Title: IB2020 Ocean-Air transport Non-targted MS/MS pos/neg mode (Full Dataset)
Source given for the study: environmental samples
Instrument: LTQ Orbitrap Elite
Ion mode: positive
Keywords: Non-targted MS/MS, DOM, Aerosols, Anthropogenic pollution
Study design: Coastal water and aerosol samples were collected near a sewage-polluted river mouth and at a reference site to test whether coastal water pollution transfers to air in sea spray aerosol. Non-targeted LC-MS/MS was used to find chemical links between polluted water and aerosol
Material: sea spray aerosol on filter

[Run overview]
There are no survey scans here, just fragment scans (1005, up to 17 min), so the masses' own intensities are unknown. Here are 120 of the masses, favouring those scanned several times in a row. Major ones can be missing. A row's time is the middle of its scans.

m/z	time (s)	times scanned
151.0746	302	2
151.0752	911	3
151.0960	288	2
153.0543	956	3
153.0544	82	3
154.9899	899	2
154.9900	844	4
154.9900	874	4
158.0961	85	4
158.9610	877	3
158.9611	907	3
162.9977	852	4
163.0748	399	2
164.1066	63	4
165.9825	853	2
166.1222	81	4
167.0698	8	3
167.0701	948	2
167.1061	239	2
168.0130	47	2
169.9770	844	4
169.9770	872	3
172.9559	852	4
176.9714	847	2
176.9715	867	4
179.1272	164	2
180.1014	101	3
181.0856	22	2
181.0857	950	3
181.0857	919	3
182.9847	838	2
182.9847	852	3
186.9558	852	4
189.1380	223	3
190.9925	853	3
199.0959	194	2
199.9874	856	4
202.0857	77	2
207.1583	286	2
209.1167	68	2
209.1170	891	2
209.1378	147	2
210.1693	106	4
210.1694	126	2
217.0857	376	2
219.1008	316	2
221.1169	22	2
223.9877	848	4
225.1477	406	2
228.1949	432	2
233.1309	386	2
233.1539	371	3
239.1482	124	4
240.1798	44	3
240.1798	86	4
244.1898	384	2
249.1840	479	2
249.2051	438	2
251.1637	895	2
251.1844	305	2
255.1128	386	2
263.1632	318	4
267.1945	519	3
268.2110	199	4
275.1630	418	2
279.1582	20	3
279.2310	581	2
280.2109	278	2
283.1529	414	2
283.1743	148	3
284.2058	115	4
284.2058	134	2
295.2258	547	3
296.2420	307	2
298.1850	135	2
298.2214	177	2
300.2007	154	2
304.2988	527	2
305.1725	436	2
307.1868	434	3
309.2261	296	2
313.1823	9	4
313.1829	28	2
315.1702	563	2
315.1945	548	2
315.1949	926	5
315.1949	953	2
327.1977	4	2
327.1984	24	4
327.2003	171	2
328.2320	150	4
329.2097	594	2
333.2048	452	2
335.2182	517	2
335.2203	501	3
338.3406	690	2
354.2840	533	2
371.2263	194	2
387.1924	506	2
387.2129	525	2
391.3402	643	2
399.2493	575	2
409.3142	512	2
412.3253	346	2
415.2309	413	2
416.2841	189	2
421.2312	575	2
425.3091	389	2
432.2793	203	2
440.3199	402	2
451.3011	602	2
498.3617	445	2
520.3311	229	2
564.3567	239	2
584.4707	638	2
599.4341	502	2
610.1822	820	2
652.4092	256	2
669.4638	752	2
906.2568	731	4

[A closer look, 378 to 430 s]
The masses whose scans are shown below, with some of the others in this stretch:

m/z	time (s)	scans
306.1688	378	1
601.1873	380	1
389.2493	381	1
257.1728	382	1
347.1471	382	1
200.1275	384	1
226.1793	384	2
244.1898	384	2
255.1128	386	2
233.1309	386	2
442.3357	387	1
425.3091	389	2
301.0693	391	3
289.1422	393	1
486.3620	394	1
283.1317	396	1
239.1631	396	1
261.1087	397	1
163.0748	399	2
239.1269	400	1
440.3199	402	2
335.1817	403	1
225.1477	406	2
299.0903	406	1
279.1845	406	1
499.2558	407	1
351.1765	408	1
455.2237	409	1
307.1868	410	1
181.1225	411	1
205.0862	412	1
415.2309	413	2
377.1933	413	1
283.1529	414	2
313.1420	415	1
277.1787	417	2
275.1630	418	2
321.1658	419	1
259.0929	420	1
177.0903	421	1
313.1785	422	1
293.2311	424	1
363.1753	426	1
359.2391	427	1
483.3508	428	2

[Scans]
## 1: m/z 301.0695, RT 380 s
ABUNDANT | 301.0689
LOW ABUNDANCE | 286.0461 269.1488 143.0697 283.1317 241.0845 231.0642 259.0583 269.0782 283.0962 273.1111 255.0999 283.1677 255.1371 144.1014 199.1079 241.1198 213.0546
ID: The ion is C16H13O6+.

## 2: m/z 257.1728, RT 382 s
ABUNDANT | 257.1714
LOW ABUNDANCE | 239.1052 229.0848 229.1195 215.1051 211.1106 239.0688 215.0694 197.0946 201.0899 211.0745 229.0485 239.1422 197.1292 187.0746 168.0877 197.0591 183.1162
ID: By mass alone: 168.0877 C6H10N5O+.

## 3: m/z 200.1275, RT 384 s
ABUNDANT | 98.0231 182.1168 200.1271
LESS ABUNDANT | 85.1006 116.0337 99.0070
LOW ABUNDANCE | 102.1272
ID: C10H18NO3+; most likely C10H17NO3 as [M+H]+. No structure assigned. Likely class: Fatty Acyls.
Ranked candidates for C10H17NO3 [M+H]+: 0.13 4-(hexylamino)-4-oxobut-2-enoic acid, CCCCCCNC(=O)C=CC(=O)O; 0.03 4-(2-ethylbutylamino)-4-oxobut-2-enoic acid, CCC(CC)CNC(=O)C=CC(=O)O; 0.84 not listed
Annotated peaks: 85.1006 C6H13+ (C4H5NO3 lost); 98.0231 C4H4NO2+ (C6H14O lost); 99.0070 C4H3O3+ (C6H15N lost); 102.1272 C6H16N+ (C4H2O3 lost); 116.0337 C4H6NO3+ (C6H12 lost); 182.1168 C10H16NO2+ (H2O lost); 200.1271 precursor

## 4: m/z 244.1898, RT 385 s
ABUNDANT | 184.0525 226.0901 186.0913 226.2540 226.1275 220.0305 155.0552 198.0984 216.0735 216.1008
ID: Best ion formula, uncertain: C13H26NO3+.

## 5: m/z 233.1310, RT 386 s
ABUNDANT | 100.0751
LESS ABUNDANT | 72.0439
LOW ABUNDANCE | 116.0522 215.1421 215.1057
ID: Best ion formula, uncertain: C18H17+. May be an in-source fragment. Much of the strong signal is not assigned to this ion.

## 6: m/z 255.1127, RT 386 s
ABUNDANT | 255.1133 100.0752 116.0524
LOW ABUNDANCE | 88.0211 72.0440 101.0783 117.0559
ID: Tentatively diethylcarbamothioyl N,N-diethylcarbamate, CCN(CC)C(=O)OC(=S)N(CC)CC (C10H20N2O2S, [M+Na]+).
Annotated peaks: 72.0440 C3H6NO+ (C7H14NNaOS lost); 88.0211 C3H6NS+ (C7H14NNaO2 lost); 100.0752 C5H10NO+ (C5H10NNaOS lost); 116.0524 C5H10NS+ (C5H10NNaO2 lost); 255.1133 precursor

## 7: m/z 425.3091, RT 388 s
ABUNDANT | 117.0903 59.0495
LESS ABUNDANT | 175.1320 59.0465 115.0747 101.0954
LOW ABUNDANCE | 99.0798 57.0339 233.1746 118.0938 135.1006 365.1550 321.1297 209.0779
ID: Tentatively PPG (7), CC(O)COC(C)COC(C)COC(C)COC(C)COC(C)COC(C)CO (C21H44O8, [M+H]+). Likely class: Organooxygen compounds.
Ranked candidates for C21H44O8 [M+H]+: 0.67 PPG (7), CC(O)COC(C)COC(C)COC(C)COC(C)COC(C)COC(C)CO; 0.33 not listed
Annotated peaks: 59.0495 C3H7O+; 99.0798 C6H11O+; 101.0954 C6H13O+; 115.0747 C6H11O2+; 117.0903 C6H13O2+; 175.1320 C9H19O3+

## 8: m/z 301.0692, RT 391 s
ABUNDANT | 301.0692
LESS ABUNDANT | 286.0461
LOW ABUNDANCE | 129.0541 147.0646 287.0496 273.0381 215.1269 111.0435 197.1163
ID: The ion is C16H13O6+. Likely class: Flavonoids.
Annotated peaks: 273.0381 C14H9O6+ (C2H4 lost); 286.0461 C15H10O6+•; 301.0692 precursor

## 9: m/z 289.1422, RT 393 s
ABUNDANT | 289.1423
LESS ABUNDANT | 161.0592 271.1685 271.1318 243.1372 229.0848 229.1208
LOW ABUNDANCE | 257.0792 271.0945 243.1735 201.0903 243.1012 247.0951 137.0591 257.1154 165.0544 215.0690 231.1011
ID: The ion is C17H21O4+.
Annotated peaks: 137.0591 C8H9O2+ (C9H12O2 lost); 161.0592 C10H9O2+ (C7H12O2 lost); 165.0544 C9H9O3+ (C8H12O lost); 201.0903 C13H13O2+ (C4H8O2 lost); 215.0690 C13H11O3+ (C4H10O lost); 229.0848 C14H13O3+ (C3H8O lost); 229.1208 C15H17O2+ (C2H4O2 lost); 231.1011 C14H15O3+ (C3H6O lost); 243.1012 C15H15O3+ (C2H6O lost); 243.1372 C16H19O2+ (CH2O2 lost); 247.0951 C14H15O4+ (C3H6 lost); 257.1154 C16H17O3+ (CH4O lost); 271.1318 C17H19O3+ (H2O lost); 289.1423 precursor

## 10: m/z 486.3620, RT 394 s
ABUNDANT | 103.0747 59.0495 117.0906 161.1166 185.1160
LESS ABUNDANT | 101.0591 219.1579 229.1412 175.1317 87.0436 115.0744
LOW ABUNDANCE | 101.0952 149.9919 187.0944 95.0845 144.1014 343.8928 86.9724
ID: C23H52NO9+; most likely C23H48O9 as [M+NH4]+. No structure assigned. Likely class: Organooxygen compounds.
Annotated peaks: 59.0495 C3H7O+; 87.0436 C4H7O2+; 101.0591 C5H9O2+; 101.0952 C6H13O+; 103.0747 C5H11O2+; 115.0744 C6H11O2+; 117.0906 C6H13O2+; 161.1166 C8H17O3+; 175.1317 C9H19O3+; 185.1160 C10H17O3+; 219.1579 C11H23O4+

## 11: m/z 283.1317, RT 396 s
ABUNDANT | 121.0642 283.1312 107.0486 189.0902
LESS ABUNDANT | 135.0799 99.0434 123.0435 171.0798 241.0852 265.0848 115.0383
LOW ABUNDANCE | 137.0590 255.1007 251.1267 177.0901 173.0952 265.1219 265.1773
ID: The ion is C18H19O3+.
Annotated peaks: 99.0434 C5H7O2+ (C13H12O lost); 107.0486 C7H7O+ (C11H12O2 lost); 115.0383 C5H7O3+ (C13H12 lost); 121.0642 C8H9O+ (C10H10O2 lost); 123.0435 C7H7O2+ (C11H12O lost); 135.0799 C9H11O+ (C9H8O2 lost); 137.0590 C8H9O2+ (C10H10O lost); 171.0798 C12H11O+ (C6H8O2 lost); 189.0902 C12H13O2+ (C6H6O lost); 241.0852 C15H13O3+ (C3H6 lost); 255.1007 C16H15O3+ (C2H4 lost); 283.1312 precursor

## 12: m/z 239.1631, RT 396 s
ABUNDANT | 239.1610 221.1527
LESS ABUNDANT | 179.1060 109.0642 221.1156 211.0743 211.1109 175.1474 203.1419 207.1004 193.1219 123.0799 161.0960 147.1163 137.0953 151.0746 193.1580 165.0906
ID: C14H23O3+; most likely C14H22O3 as [M+H]+. No structure assigned.
Annotated peaks: 109.0642 C7H9O+ (C7H14O2 lost); 123.0799 C8H11O+ (C6H12O2 lost); 137.0953 C9H13O+ (C5H10O2 lost); 147.1163 C11H15+ (C3H8O3 lost); 151.0746 C9H11O2+ (C5H12O lost); 161.0960 C11H13O+; 165.0906 C10H13O2+ (C4H10O lost); 175.1474 C13H19+ (CH2O2 + H2O lost); 179.1060 C11H15O2+ (C3H8O lost); 193.1219 C12H17O2+ (C2H6O lost); 193.1580 C13H21O+ (CH2O2 lost); 203.1419 C14H19O+ (2 H2O lost); 221.1527 C14H21O2+ (H2O lost); 239.1610 precursor

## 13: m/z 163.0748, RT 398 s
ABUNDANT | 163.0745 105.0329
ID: The ion is C10H11O2+. A better scan would help confirm this.
Annotated peaks: 105.0329 C7H5O+ (C3H6O lost); 163.0745 precursor

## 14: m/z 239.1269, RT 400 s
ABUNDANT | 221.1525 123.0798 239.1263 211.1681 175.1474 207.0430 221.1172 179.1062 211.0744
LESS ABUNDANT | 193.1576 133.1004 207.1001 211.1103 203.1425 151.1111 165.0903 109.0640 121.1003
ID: C13H19O4+; most likely C13H18O4 as [M+H]+. No structure assigned.
Annotated peaks: 109.0640 C7H9O+ (C6H10O3 lost); 121.1003 C9H13+ (C4H6O4 lost); 123.0798 C8H11O+ (C5H8O3 lost); 133.1004 C10H13+ (C3H6O4 lost); 151.1111 C10H15O+ (C3H4O3 lost); 165.0903 C10H13O2+ (C3H6O2 lost); 179.1062 C11H15O2+ (C2H4O2 lost); 207.1001 C12H15O3+ (CH4O lost); 239.1263 precursor

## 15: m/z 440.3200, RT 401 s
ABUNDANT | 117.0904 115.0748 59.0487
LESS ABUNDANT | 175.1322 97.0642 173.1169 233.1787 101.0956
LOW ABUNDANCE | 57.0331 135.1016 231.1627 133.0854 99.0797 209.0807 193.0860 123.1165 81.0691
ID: C21H46NO8+; most likely C21H42O8 as [M+NH4]+. No structure assigned. Likely class: Organooxygen compounds.
Ranked candidates for C21H42O8 [M+NH4]+: 0.10 CC(O)COC(C)COC(C)COC(C)COC(C)COC(C)COCC1CO1 (in silico); 0.03 CC(=O)COC(C)COC(C)COC(C)COC(C)COC(C)COC(C)CO (in silico); 0.87 not listed
Annotated peaks: 57.0331 C3H5O+; 59.0487 C3H7O+; 97.0642 C6H9O+; 101.0956 C6H13O+; 115.0748 C6H11O2+; 117.0904 C6H13O2+; 173.1169 C9H17O3+; 175.1322 C9H19O3+

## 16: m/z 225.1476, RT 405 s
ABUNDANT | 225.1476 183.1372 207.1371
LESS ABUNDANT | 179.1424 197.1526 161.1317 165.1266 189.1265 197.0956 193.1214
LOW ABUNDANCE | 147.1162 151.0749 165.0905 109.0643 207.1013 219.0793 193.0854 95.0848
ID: The ion is C13H21O3+.
Annotated peaks: 95.0848 C7H11+ (C6H10O3 lost); 109.0643 C7H9O+ (C6H12O2 lost); 147.1162 C11H15+ (C2H6O3 lost); 151.0749 C9H11O2+ (C4H10O lost); 161.1317 C12H17+ (CH2O2 + H2O lost); 165.0905 C10H13O2+ (C3H8O lost); 165.1266 C11H17O+ (C2H4O2 lost); 179.1424 C12H19O+ (CH2O2 lost); 183.1372 C11H19O2+ (C2H2O lost); 189.1265 C13H17O+ (2 H2O lost); 193.1214 C12H17O2+ (CH4O lost); 197.1526 C12H21O2+ (CO lost); 207.1371 C13H19O2+ (H2O lost); 225.1476 precursor

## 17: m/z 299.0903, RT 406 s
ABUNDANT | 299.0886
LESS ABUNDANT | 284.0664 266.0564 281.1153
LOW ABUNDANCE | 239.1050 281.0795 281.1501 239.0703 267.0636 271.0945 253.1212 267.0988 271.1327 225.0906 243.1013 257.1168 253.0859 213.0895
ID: C17H15O5+; most likely C17H14O5 as [M+H]+. No structure assigned.
Annotated peaks: 213.0895 C14H13O2+ (C3H2O3 lost); 225.0906 C15H13O2+ (C2H2O3 lost); 243.1013 C15H15O3+ (C2O2 lost); 266.0564 C16H10O4+•; 267.0636 C16H11O4+ (CH4O lost); 271.0945 C16H15O4+ (CO lost); 281.0795 C17H13O4+ (H2O lost); 284.0664 C16H12O5+•; 299.0886 precursor

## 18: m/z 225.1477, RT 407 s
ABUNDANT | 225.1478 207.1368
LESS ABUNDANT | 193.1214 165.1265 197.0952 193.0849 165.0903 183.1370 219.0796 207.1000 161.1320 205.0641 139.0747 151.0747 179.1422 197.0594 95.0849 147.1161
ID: C13H21O3+; most likely C13H20O3 as [M+H]+. No structure assigned.
Ranked candidates for C13H20O3 [M+H]+: 0.46 Methyl jasmonate, CCC=CCC1C(=O)CCC1CC(=O)OC; 0.54 not listed
Annotated peaks: 95.0849 C7H11+ (C6H10O3 lost); 139.0747 C8H11O2+ (C5H10O lost); 147.1161 C11H15+ (C2H6O3 lost); 151.0747 C9H11O2+ (C4H10O lost); 161.1320 C12H17+ (CH2O2 + H2O lost); 165.0903 C10H13O2+ (C3H8O lost); 165.1265 C11H17O+ (C2H4O2 lost); 179.1422 C12H19O+ (CH2O2 lost); 183.1370 C11H19O2+ (C2H2O lost); 193.1214 C12H17O2+ (CH4O lost); 207.1368 C13H19O2+ (H2O lost); 225.1478 precursor

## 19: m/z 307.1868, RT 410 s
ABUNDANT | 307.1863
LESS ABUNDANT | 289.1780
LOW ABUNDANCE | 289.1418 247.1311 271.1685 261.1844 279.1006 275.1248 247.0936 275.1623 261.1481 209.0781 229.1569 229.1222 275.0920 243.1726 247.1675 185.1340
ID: Best ion formula, uncertain: C16H28NaO4+. A better scan would help confirm this.

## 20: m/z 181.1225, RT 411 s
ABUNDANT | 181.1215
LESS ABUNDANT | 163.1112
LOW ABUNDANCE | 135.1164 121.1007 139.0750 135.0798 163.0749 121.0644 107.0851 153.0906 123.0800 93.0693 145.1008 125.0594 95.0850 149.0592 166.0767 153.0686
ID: The ion is C11H17O2+.
Ranked candidates for C11H16O2 [M+H]+: 0.27 Dihydroactinidiolide, CC1(C)CCCC2(C)OC(=O)C=C12; 0.03 4,4-dimethyl-2-(2-oxopropyl)cyclohex-2-en-1-one, CC(=O)CC1=CC(C)(C)CCC1=O; 0.70 not listed
Annotated peaks: 93.0693 C7H9+ (C4H8O2 lost); 95.0850 C7H11+ (C4H6O2 lost); 107.0851 C8H11+ (C3H6O2 lost); 121.0644 C8H9O+ (C3H8O lost); 121.1007 C9H13+ (C2H4O2 lost); 123.0800 C8H11O+ (C3H6O lost); 125.0594 C7H9O2+ (C4H8 lost); 135.0798 C9H11O+ (C2H6O lost); 135.1164 C10H15+ (CH2O2 lost); 139.0750 C8H11O2+ (C3H6 lost); 145.1008 C11H13+ (2 H2O lost); 153.0906 C9H13O2+ (C2H4 lost); 163.1112 C11H15O+ (H2O lost); 181.1215 precursor

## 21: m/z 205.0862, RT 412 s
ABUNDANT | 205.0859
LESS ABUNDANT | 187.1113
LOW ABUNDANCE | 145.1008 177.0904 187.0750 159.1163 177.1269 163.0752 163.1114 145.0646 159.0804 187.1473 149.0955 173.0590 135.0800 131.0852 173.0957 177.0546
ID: Losses from the precursor: H2O to 187.0750, CO to 177.0904, C2H2O to 163.0752, C2H4O2 to 145.0646. By mass alone: 149.0955 C10H13O+, 145.1008 C11H13+, 135.0800 C9H11O+, 131.0852 C10H11+.

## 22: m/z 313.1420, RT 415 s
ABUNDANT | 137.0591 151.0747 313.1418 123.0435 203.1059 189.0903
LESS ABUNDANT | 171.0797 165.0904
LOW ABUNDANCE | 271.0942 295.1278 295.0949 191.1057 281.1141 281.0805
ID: The ion is C19H21O4+.
Annotated peaks: 123.0435 C7H7O2+ (C12H14O2 lost); 137.0591 C8H9O2+ (C11H12O2 lost); 151.0747 C9H11O2+ (C10H10O2 lost); 165.0904 C10H13O2+ (C9H8O2 lost); 171.0797 C12H11O+ (C7H10O3 lost); 189.0903 C12H13O2+ (C7H8O2 lost); 203.1059 C13H15O2+ (C6H6O2 lost); 313.1418 precursor

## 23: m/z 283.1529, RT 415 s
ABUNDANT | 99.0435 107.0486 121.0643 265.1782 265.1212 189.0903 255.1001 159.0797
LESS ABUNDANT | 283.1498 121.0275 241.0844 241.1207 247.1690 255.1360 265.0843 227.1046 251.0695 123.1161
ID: C15H23O5+; most likely C15H22O5 as [M+H]+. No structure assigned.

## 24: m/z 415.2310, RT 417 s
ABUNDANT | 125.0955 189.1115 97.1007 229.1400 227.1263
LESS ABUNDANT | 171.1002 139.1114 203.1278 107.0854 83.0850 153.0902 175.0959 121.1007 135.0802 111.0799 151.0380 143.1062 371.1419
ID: Tentative formulas, best first: C21H35O8+, score 0.69. Top candidate: [M+H]+ of C21H34O8. Under C21H35O8+: assigned product ions: 227.1263 C12H19O4+, 203.1278 C10H19O4+, 189.1115 C9H17O4+, 175.0959 C8H15O4+, 171.1002 C9H15O3+, 153.0902 C9H13O2+, 151.0380 C8H7O3+, 143.1062 C8H15O2+, 139.1114 C9H15O+, 135.0802 C9H11O+, 125.0955 C8H13O+, 121.1007 C9H13+, 111.0799 C7H11O+, 107.0854 C8H11+, 97.1007 C7H13+, 83.0850 C6H11+.

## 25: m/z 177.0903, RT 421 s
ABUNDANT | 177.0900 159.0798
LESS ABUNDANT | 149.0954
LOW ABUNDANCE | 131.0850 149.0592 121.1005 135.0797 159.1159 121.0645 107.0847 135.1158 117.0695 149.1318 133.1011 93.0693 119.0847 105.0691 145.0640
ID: The ion is C11H13O2+.
Annotated peaks: 121.0645 C8H9O+ (C3H4O lost); 121.1005 C9H13+ (C2O2 lost); 131.0850 C10H11+ (CH2O2 lost); 135.0797 C9H11O+ (C2H2O lost); 149.0592 C9H9O2+ (C2H4 lost); 149.0954 C10H13O+ (CO lost); 159.0798 C11H11O+ (H2O lost); 177.0900 precursor

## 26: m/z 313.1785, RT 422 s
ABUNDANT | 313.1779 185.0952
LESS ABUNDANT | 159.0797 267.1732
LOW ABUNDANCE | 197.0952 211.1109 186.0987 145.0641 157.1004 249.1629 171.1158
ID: The ion is C20H25O3+. Likely class: Prenol lipids.
Annotated peaks: 159.0797 C11H11O+ (C9H14O2 lost); 185.0952 C13H13O+ (C7H12O2 lost); 197.0952 C14H13O+ (C6H12O2 lost); 211.1109 C15H15O+ (C5H10O2 lost); 267.1732 C19H23O+ (CH2O2 lost); 313.1779 precursor

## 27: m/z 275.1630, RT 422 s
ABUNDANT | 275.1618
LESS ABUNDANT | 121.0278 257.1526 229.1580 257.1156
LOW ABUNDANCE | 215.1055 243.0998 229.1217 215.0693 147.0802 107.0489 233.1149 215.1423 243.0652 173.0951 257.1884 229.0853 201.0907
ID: C17H23O3+; most likely C17H22O3 as [M+H]+. No structure assigned.
Ranked candidates for C17H22O3 [M+H]+: 0.40 Podocarpic acid, CC1(C(=O)O)CCCC2(C)c3cc(O)ccc3CCC12; 0.09 13-Hydroxy-8,11,13-podocarpatrien-18-oic acid, CC1(C(=O)O)CCCC2(C)c3ccc(O)cc3CCC12; 0.51 not listed
Annotated peaks: 107.0489 C7H7O+ (C10H16O2 lost); 121.0278 C7H5O2+ (C10H18O lost); 147.0802 C10H11O+ (C7H12O2 lost); 173.0951 C12H13O+ (C5H10O2 lost); 201.0907 C13H13O2+ (C4H10O lost); 215.1055 C14H15O2+ (C3H8O lost); 215.1423 C15H19O+ (C2H4O2 lost); 229.1217 C15H17O2+ (C2H6O lost); 229.1580 C16H21O+ (CH2O2 lost); 257.1526 C17H21O2+ (H2O lost); 275.1618 precursor

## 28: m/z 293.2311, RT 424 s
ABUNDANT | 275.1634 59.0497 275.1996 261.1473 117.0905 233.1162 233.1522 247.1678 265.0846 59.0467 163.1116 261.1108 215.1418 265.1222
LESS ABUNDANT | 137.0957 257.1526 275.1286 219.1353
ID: The ion is C15H33O5+. A better scan would help confirm this.

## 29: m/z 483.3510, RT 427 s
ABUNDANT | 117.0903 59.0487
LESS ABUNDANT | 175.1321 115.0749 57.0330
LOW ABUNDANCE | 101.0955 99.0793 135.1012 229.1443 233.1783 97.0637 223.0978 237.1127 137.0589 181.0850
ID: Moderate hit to PPG (8), CC(O)COC(C)COC(C)COC(C)COC(C)COC(C)COC(C)COC(C)CO; C24H50O9 as [M+H]+. The formula is firmer than the structure. Class: Organic oxygen compounds > Organooxygen compounds.
Annotated peaks: 57.0330 C3H5O+; 59.0487 C3H7O+; 99.0793 C6H11O+; 101.0955 C6H13O+; 115.0749 C6H11O2+; 117.0903 C6H13O2+; 175.1321 C9H19O3+

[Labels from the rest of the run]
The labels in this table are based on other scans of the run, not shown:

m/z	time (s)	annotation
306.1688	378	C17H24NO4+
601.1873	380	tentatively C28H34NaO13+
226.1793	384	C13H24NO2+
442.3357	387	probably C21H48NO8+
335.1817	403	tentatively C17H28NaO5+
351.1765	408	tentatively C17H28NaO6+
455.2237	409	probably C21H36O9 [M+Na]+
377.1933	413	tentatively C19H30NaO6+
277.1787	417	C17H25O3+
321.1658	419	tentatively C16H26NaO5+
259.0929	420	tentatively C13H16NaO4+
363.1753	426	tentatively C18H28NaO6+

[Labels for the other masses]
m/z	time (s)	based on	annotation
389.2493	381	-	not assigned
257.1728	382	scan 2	not assigned
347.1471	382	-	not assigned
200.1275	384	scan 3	probably C10H17NO3 [M+H]+
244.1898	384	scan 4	tentatively C13H26NO3+
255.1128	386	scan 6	tentatively diethylcarbamothioyl N,N-diethylcarbamate, C10H20N2O2S [M+Na]+
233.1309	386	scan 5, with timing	tentatively C18H17+ (the spectrum may be mixed), though it may just be [M+H]+ of the molecule that gives 255.1128 (tentatively diethylcarbamothioyl N,N-diethylcarbamate)
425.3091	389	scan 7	tentatively PPG (7), C21H44O8 [M+H]+, usually a lab contaminant
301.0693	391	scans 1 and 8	probably C16H13O6+
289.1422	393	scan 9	C17H21O4+
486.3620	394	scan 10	probably C23H48O9 [M+NH4]+
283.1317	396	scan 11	C18H19O3+
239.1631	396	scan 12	probably C14H22O3 [M+H]+
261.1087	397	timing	probably [M+Na]+ of the molecule that gives 239.1269 (C13H18O4)
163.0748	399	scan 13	probably C10H11O2+
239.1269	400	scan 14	probably C13H18O4 [M+H]+
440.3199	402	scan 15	probably C21H42O8 [M+NH4]+
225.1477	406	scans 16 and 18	probably C13H20O3 [M+H]+
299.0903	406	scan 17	probably C17H14O5 [M+H]+
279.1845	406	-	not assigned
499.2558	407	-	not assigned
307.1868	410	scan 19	tentatively C16H28NaO4+
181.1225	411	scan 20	C11H17O2+
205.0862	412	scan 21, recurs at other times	not assigned (perhaps background, or a peak's tail)
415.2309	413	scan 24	not assigned
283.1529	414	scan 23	probably C15H22O5 [M+H]+
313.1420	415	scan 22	C19H21O4+
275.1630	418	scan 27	probably C17H22O3 [M+H]+
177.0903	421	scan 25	C11H13O2+
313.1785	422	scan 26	C20H25O3+
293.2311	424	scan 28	probably C15H33O5+
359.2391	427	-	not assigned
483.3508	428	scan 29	tentatively PPG (8) or an isomer, C24H50O9 [M+H]+, usually a lab contaminant

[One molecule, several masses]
- At 400 s, 2 masses probably come from one molecule, C13H18O4: 239.1269 [M+H]+ and 261.1087 [M+Na]+.